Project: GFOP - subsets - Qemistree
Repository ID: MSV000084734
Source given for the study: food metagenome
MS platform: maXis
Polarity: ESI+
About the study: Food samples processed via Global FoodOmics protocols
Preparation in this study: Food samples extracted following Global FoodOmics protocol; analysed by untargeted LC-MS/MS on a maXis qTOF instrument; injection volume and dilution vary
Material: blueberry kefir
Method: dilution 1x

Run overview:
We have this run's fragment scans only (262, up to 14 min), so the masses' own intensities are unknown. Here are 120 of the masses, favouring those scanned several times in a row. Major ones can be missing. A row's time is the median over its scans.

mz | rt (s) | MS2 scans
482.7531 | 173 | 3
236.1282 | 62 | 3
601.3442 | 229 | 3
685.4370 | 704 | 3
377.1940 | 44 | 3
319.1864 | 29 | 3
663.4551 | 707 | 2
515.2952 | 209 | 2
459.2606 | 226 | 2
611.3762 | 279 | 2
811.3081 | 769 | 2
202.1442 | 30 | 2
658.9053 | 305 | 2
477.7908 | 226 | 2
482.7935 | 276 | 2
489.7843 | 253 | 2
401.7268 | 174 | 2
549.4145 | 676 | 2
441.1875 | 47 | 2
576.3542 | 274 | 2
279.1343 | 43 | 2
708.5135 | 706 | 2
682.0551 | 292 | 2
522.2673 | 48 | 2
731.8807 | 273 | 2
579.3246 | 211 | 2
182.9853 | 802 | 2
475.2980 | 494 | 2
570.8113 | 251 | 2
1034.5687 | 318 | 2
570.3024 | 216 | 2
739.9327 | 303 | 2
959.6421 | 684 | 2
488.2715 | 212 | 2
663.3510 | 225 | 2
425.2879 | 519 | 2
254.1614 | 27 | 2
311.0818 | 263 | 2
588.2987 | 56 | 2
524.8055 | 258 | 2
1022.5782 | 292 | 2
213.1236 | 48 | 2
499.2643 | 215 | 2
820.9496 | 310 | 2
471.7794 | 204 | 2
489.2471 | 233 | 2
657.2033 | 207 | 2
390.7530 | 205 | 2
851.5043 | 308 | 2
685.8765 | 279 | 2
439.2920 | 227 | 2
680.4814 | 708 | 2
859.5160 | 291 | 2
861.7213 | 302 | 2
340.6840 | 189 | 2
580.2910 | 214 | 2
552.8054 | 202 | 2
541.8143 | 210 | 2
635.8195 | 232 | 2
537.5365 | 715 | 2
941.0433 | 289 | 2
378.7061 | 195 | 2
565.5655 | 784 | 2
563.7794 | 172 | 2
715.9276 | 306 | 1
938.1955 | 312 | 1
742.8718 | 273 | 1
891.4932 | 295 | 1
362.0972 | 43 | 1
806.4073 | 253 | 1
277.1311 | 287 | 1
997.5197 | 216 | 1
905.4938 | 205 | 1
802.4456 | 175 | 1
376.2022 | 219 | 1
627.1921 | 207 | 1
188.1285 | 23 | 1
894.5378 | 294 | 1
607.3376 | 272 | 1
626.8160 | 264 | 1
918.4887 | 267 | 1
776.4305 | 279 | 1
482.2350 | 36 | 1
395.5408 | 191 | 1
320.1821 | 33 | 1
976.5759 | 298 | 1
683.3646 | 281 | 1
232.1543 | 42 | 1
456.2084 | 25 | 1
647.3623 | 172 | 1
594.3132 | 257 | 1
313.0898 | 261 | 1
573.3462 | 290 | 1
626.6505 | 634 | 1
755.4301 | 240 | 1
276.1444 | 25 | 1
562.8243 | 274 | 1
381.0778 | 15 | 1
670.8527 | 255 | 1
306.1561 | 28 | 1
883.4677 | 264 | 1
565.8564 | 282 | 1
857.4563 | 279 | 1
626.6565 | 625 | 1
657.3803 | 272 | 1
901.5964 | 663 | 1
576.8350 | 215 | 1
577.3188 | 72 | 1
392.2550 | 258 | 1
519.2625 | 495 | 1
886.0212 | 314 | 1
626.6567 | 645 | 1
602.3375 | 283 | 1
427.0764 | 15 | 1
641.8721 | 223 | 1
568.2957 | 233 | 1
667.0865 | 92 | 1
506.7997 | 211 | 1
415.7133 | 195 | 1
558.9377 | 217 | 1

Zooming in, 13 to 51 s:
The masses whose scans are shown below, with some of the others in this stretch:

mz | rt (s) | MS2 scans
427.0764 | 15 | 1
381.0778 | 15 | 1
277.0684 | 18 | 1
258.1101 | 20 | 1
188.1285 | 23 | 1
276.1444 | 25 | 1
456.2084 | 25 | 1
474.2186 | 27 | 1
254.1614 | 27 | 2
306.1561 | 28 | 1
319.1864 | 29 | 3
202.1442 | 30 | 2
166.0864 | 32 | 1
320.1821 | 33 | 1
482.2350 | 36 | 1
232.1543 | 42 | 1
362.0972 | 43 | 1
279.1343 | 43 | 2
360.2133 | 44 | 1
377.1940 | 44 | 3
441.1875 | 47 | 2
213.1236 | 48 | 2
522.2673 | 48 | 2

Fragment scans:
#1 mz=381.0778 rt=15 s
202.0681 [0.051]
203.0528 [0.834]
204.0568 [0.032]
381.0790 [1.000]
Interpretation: Best ion formula, uncertain: C15H18NaO10+.

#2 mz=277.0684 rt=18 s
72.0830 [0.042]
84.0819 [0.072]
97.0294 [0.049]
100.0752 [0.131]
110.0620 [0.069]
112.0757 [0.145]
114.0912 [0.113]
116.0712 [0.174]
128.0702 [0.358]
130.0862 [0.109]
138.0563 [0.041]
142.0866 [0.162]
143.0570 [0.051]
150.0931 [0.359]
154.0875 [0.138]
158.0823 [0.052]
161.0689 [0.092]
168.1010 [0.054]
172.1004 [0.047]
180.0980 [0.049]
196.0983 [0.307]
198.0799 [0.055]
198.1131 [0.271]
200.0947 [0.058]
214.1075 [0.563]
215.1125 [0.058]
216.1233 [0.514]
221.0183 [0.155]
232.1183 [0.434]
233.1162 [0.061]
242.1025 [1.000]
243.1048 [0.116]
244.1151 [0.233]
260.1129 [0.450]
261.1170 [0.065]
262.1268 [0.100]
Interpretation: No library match. No formula scored well. Low-mass fragments fit 142.0866 C7H12NO2+, 116.0712 C5H10NO2+.

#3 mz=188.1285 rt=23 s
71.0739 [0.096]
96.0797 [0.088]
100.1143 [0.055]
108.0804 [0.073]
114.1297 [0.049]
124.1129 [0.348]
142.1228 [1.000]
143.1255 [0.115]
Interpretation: Assigned product ions: 142.1228 C8H16NO+, 124.1129 C8H14N+. Ion C9H18NO3+, likely [M+H]+ of C9H17NO3; structure open.
Possible structures for C9H17NO3 [M+H]+ (probability):
- 1-butyl-4-hydroxypyrrolidine-2-carboxylic acid, CCCCN1CC(O)CC1C(=O)O 0.07
- 4-methyl-2-(2-oxopropylamino)pentanoic acid, CC(=O)CNC(CC(C)C)C(=O)O 0.07
- 4-hydroxy-1-(2-methylpropyl)pyrrolidine-2-carboxylic acid, CC(C)CN1CC(O)CC1C(=O)O 0.05
- other 0.81

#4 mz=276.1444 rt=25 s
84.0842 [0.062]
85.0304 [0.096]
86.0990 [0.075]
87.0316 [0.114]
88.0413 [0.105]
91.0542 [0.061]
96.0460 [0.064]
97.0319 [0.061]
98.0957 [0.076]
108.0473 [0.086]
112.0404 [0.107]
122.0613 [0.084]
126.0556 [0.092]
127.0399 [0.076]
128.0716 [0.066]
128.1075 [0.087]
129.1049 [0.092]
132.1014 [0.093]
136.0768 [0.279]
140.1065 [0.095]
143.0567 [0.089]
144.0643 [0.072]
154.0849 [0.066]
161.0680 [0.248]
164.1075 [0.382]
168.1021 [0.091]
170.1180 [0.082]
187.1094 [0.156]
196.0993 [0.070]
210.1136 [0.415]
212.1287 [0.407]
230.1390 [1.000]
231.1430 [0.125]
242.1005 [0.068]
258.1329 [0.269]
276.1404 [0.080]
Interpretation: Fragment formulas: 230.1390 C11H20NO4+, 212.1287 C11H18NO3+, 210.1136 C11H16NO3+. Ion formula C12H22NO6+; adduct and structure open. Likely class: Carboxylic acids and derivatives.

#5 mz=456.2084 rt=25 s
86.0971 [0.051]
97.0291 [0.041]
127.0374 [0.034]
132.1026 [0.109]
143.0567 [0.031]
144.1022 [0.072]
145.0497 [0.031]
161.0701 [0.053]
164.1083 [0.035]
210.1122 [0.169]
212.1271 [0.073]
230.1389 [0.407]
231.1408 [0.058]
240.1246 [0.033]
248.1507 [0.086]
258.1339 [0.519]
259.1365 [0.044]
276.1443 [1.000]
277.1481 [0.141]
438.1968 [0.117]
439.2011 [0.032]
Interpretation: Assigned ions: 276.1443 C12H22NO6+, 258.1339 C12H20NO5+, 230.1389 C11H20NO4+. Ion C18H34NO12+, likely [M+H]+ of C18H33NO12; structure open.
Possible structures for C18H33NO12 [M+H]+ (probability):
- CC(C)CC(NCC1(O)OCC(O)C(OC2OC(CO)C(O)C(O)C2O)C1O)C(=O)O 0.23
- CC(C)CC(NCC1(O)OC(CO)C(OC2OC(CO)C(O)C(O)C2O)C1O)C(=O)O 0.13
- other 0.64

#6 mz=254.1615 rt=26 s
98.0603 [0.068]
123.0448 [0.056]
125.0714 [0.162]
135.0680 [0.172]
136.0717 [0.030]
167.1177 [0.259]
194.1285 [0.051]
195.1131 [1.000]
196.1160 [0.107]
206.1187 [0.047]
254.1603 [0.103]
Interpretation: Peaks explained: 195.1131 C10H15N2O2+, 167.1177 C9H15N2O+, 125.0714 C6H9N2O+, 98.0603 C5H8NO+. [M+H]+ of C11H19N5O2; a weak lead is Verpacamide A, NC(N)=NCCCC1NC(=O)C2CCCN2C1=O or something close to it. Likely class: Carboxylic acids and derivatives.

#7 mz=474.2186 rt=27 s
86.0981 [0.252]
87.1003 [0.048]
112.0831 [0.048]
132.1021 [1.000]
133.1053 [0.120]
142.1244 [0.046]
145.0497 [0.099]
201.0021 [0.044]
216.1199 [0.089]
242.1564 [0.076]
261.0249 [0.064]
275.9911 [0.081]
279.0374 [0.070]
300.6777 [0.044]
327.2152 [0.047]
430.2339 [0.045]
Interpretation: Best ion formula, uncertain: C18H36NO13+. This ion alone may not settle the call.

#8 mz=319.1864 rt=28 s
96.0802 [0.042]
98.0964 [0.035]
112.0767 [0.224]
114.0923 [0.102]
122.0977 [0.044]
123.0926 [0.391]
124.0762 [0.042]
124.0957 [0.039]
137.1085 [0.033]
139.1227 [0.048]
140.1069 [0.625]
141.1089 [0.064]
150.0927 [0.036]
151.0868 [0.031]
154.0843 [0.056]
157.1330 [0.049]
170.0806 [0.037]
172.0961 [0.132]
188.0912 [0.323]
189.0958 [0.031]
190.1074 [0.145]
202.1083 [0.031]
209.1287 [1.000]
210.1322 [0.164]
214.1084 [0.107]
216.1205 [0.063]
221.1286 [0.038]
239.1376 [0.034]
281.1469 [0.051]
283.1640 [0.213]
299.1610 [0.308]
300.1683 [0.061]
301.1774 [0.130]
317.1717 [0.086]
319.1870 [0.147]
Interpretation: Assigned ions: 209.1287 C11H17N2O2+, 140.1069 C8H14NO+, 123.0926 C7H11N2+. Best ion formula, uncertain: C14H27N2O6+.

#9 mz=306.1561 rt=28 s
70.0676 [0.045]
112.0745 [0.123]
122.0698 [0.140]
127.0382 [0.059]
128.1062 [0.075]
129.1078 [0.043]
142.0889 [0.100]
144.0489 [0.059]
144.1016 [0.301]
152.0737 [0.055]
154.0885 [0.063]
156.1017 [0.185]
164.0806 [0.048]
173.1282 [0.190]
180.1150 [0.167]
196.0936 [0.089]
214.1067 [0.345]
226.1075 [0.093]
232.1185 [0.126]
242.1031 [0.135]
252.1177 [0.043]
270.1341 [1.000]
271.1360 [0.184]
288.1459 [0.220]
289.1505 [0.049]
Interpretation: Assigned ions: 270.1341 C13H20NO5+, 214.1067 C10H16NO4+. Ion C13H24NO7+, likely [M+H]+ of C13H23NO7; structure open. Likely class: Carboxylic acids and derivatives.
Possible structures for C13H23NO7 [M+H]+ (probability):
- CCOC(=O)C1CCCN1CC(=O)C(O)C(O)C(O)CO (in silico) 0.15
- CCOC(=O)C1CCCN1CC1(O)OC(CO)C(O)C1O (in silico) 0.03
- CCOC(=O)C1CCCN1CC1(O)OCC(O)C(O)C1O (in silico) 0.03
- other 0.79

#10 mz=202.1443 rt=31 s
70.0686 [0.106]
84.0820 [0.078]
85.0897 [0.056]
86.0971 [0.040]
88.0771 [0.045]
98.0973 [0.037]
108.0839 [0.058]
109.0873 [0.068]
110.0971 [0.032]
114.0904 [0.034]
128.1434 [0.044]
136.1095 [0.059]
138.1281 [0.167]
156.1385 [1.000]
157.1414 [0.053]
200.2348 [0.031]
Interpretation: Assigned product ions: 156.1385 C9H18NO+, 138.1281 C9H16N+, 128.1434 C8H18N+. Ion C10H20NO3+, likely [M+H]+ of C10H19NO3; structure open.
Possible structures for C10H19NO3 [M+H]+ (probability):
- CC(=O)C(C)NC(CC(C)C)C(=O)O (in silico) 0.08
- CCC(C)C(NC(C)C(C)=O)C(=O)O (in silico) 0.07
- other 0.85

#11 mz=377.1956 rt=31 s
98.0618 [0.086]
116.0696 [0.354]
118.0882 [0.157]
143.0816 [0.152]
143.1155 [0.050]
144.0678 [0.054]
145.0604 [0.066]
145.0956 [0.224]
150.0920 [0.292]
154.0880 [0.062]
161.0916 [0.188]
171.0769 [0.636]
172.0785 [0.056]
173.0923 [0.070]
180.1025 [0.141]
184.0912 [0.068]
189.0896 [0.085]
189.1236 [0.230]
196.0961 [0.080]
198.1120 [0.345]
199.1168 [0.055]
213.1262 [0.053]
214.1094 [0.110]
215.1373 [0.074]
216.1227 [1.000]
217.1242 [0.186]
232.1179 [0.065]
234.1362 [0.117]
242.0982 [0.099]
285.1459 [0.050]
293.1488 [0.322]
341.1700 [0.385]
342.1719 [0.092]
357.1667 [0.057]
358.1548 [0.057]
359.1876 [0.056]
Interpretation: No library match. No formula scored well. Low-mass fragments fit 161.0916 C6H13N2O3+, 150.0920 C9H12NO+, 145.0604 C5H9N2O3+, 116.0696 C5H10NO2+.

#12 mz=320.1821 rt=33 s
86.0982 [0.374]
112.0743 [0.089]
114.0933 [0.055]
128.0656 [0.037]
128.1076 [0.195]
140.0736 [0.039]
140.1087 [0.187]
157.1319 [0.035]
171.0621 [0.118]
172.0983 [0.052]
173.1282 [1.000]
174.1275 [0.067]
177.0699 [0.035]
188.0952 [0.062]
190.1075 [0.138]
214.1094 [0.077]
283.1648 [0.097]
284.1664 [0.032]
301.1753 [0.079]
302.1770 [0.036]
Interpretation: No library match. No formula scored well. Low-mass fragments fit 128.1076 C7H14NO+.

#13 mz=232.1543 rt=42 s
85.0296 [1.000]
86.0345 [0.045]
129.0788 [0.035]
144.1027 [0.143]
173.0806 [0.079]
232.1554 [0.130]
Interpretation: Peaks explained: 173.0806 C8H13O4+, 144.1027 C7H14NO2+. [M+H]+ of CAR 4:0, C11H21NO4 (rule-based lipid annotation).

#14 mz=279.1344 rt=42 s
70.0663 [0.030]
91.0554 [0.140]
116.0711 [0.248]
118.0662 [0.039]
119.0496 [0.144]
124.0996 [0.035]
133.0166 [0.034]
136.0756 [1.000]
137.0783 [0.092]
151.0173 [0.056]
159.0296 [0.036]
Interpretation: Assigned ions: 136.0756 C8H10NO+, 119.0496 C8H7O+, 116.0711 C5H10NO2+. [M+H]+ of C14H18N2O4. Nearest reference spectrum tyrosyl-proline, NC(Cc1ccc(O)cc1)C(=O)N1CCCC1C(=O)O; the fit is partial, so an isomer is as likely. (Organic acids and derivatives / Carboxylic acids and derivatives)

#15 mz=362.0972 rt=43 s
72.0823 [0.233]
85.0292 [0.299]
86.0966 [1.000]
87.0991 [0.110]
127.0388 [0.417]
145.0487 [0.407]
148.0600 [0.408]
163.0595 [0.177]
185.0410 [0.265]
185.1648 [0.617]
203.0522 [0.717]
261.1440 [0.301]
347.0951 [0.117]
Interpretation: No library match. No formula scored well. Low-mass fragments fit 86.0966 C5H12N+, 85.0292 C4H5O2+. Often a marker: 86.0966 (leucine or isoleucine immonium); isomers are possible.

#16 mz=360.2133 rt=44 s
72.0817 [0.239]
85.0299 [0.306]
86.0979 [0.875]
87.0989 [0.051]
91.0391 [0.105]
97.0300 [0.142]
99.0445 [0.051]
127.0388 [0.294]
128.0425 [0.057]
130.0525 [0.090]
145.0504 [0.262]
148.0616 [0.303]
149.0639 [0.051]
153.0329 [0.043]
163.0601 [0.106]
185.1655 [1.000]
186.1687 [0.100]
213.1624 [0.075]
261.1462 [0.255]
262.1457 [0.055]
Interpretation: Fragments: 261.1462 C11H21N2O5+, 185.1655 C10H21N2O+, 145.0504 C6H9O4+, 127.0388 C6H7O3+. Ion C16H30N3O6+, likely [M+H]+ of C16H29N3O6; structure open.
Possible structures for C16H29N3O6 [M+H]+ (probability):
- Leu-Val-Glu, CC(C)CC(N)C(=O)NC(C(=O)NC(CCC(=O)O)C(=O)O)C(C)C 0.07
- Ile-Val-Glu, CCC(C)C(N)C(=O)NC(C(=O)NC(CCC(=O)O)C(=O)O)C(C)C 0.04
- other 0.89

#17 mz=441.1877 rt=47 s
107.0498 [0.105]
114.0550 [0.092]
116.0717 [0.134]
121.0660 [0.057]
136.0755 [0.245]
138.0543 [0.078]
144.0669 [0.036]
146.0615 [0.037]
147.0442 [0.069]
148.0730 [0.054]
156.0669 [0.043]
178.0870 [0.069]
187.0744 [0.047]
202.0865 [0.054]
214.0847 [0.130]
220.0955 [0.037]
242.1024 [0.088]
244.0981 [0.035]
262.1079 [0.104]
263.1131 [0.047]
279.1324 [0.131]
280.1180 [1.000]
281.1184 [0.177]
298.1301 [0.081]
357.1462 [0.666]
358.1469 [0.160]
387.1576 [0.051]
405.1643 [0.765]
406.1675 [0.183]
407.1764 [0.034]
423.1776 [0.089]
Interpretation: Fragments: 405.1643 C20H25N2O7+, 357.1462 C19H21N2O5+, 280.1180 C14H18NO5+, 279.1324 C14H19N2O4+, 136.0755 C8H10NO+, 107.0498 C7H7O+. Ion C20H29N2O9+, likely [M+H]+ of C20H28N2O9; structure open. Likely class: Carboxylic acids and derivatives.
Possible structures for C20H28N2O9 [M+H]+ (probability):
- O=C(CNC(Cc1ccc(O)cc1)C(=O)N1CCCC1C(=O)O)C(O)C(O)C(O)CO (in silico) 0.07
- O=C(O)C1CCCN1C(=O)C(Cc1ccc(O)cc1)NCC1(O)OC(CO)C(O)C1O (in silico) 0.06
- other 0.87

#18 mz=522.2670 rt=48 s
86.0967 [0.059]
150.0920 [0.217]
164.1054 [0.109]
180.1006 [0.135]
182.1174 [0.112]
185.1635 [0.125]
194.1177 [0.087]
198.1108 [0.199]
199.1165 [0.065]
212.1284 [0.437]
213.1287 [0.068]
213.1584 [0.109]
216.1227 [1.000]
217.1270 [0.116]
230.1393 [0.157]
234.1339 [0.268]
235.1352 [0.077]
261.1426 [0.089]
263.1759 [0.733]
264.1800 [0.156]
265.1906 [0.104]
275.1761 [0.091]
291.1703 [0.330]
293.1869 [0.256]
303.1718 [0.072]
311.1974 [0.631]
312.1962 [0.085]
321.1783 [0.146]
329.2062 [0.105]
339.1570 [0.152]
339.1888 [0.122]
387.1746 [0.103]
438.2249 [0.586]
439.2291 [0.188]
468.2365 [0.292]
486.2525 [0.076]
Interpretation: Peaks explained: 263.1759 C15H23N2O2+, 216.1227 C10H18NO4+. Ion C22H40N3O11+, likely [M+H]+ of C22H39N3O11; structure open.
Possible structures for C22H39N3O11 [M+H]+ (probability):
- CCC(C)C(NC(=O)C(NCC(=O)C(O)C(O)C(O)CO)C(C)C)C(=O)NC(CCC(=O)O)C(=O)O (in silico) 0.12
- CC(C)CC(NC(=O)C(NCC(=O)C(O)C(O)C(O)CO)C(C)C)C(=O)NC(CCC(=O)O)C(=O)O (in silico) 0.07
- other 0.81

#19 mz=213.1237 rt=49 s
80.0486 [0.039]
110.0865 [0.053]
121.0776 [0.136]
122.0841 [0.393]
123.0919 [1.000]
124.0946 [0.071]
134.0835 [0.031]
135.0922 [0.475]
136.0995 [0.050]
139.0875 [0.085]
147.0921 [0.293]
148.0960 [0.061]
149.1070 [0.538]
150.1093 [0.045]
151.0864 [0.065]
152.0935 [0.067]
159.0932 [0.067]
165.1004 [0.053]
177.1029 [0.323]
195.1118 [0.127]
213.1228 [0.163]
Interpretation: Assigned product ions: 149.1070 C9H13N2+, 135.0922 C8H11N2+, 123.0919 C7H11N2+. Ion C10H17N2O3+, likely [M+H]+ of C10H16N2O3; structure open.
Possible structures for C10H16N2O3 [M+H]+ (probability):
- 4-(5,6-dimethylpyrazin-2-yl)butane-1,2,3-triol, Cc1ncc(CC(O)C(O)CO)nc1C 0.13
- Cc1cnc(C)c(CC(O)C(O)CO)n1 (in silico) 0.06
- Cc1cnc(CC(O)C(O)CO)c(C)n1 (in silico) 0.03
- other 0.78

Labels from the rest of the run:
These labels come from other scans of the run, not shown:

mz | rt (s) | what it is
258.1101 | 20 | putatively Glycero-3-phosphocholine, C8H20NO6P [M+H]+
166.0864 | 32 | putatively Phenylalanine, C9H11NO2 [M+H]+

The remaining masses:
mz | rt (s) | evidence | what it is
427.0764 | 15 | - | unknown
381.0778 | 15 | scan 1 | tentatively C15H18NaO10+
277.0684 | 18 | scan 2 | unknown
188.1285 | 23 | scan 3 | probably C9H17NO3 [M+H]+
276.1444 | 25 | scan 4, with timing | C12H22NO6+, though it may just be [M+Na]+ of the molecule that gives 254.1614 (tentatively Verpacamide A or an isomer)
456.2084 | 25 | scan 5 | probably C18H33NO12 [M+H]+
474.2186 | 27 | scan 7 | tentatively C18H36NO13+
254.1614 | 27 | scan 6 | tentatively Verpacamide A or an isomer, C11H19N5O2 [M+H]+
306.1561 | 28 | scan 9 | probably C13H23NO7 [M+H]+
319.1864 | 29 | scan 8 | tentatively C14H27N2O6+
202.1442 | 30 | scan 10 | probably C10H19NO3 [M+H]+
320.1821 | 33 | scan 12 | unknown
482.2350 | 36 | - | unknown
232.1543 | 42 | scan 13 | CAR 4:0, C11H21NO4 [M+H]+
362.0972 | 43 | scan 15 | unknown
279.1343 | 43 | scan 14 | tentatively tyrosyl-proline or an isomer, C14H18N2O4 [M+H]+
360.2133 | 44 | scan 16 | probably C16H29N3O6 [M+H]+
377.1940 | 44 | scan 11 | unknown
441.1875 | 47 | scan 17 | probably C20H28N2O9 [M+H]+
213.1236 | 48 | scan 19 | probably C10H16N2O3 [M+H]+
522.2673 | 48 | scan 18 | probably C22H39N3O11 [M+H]+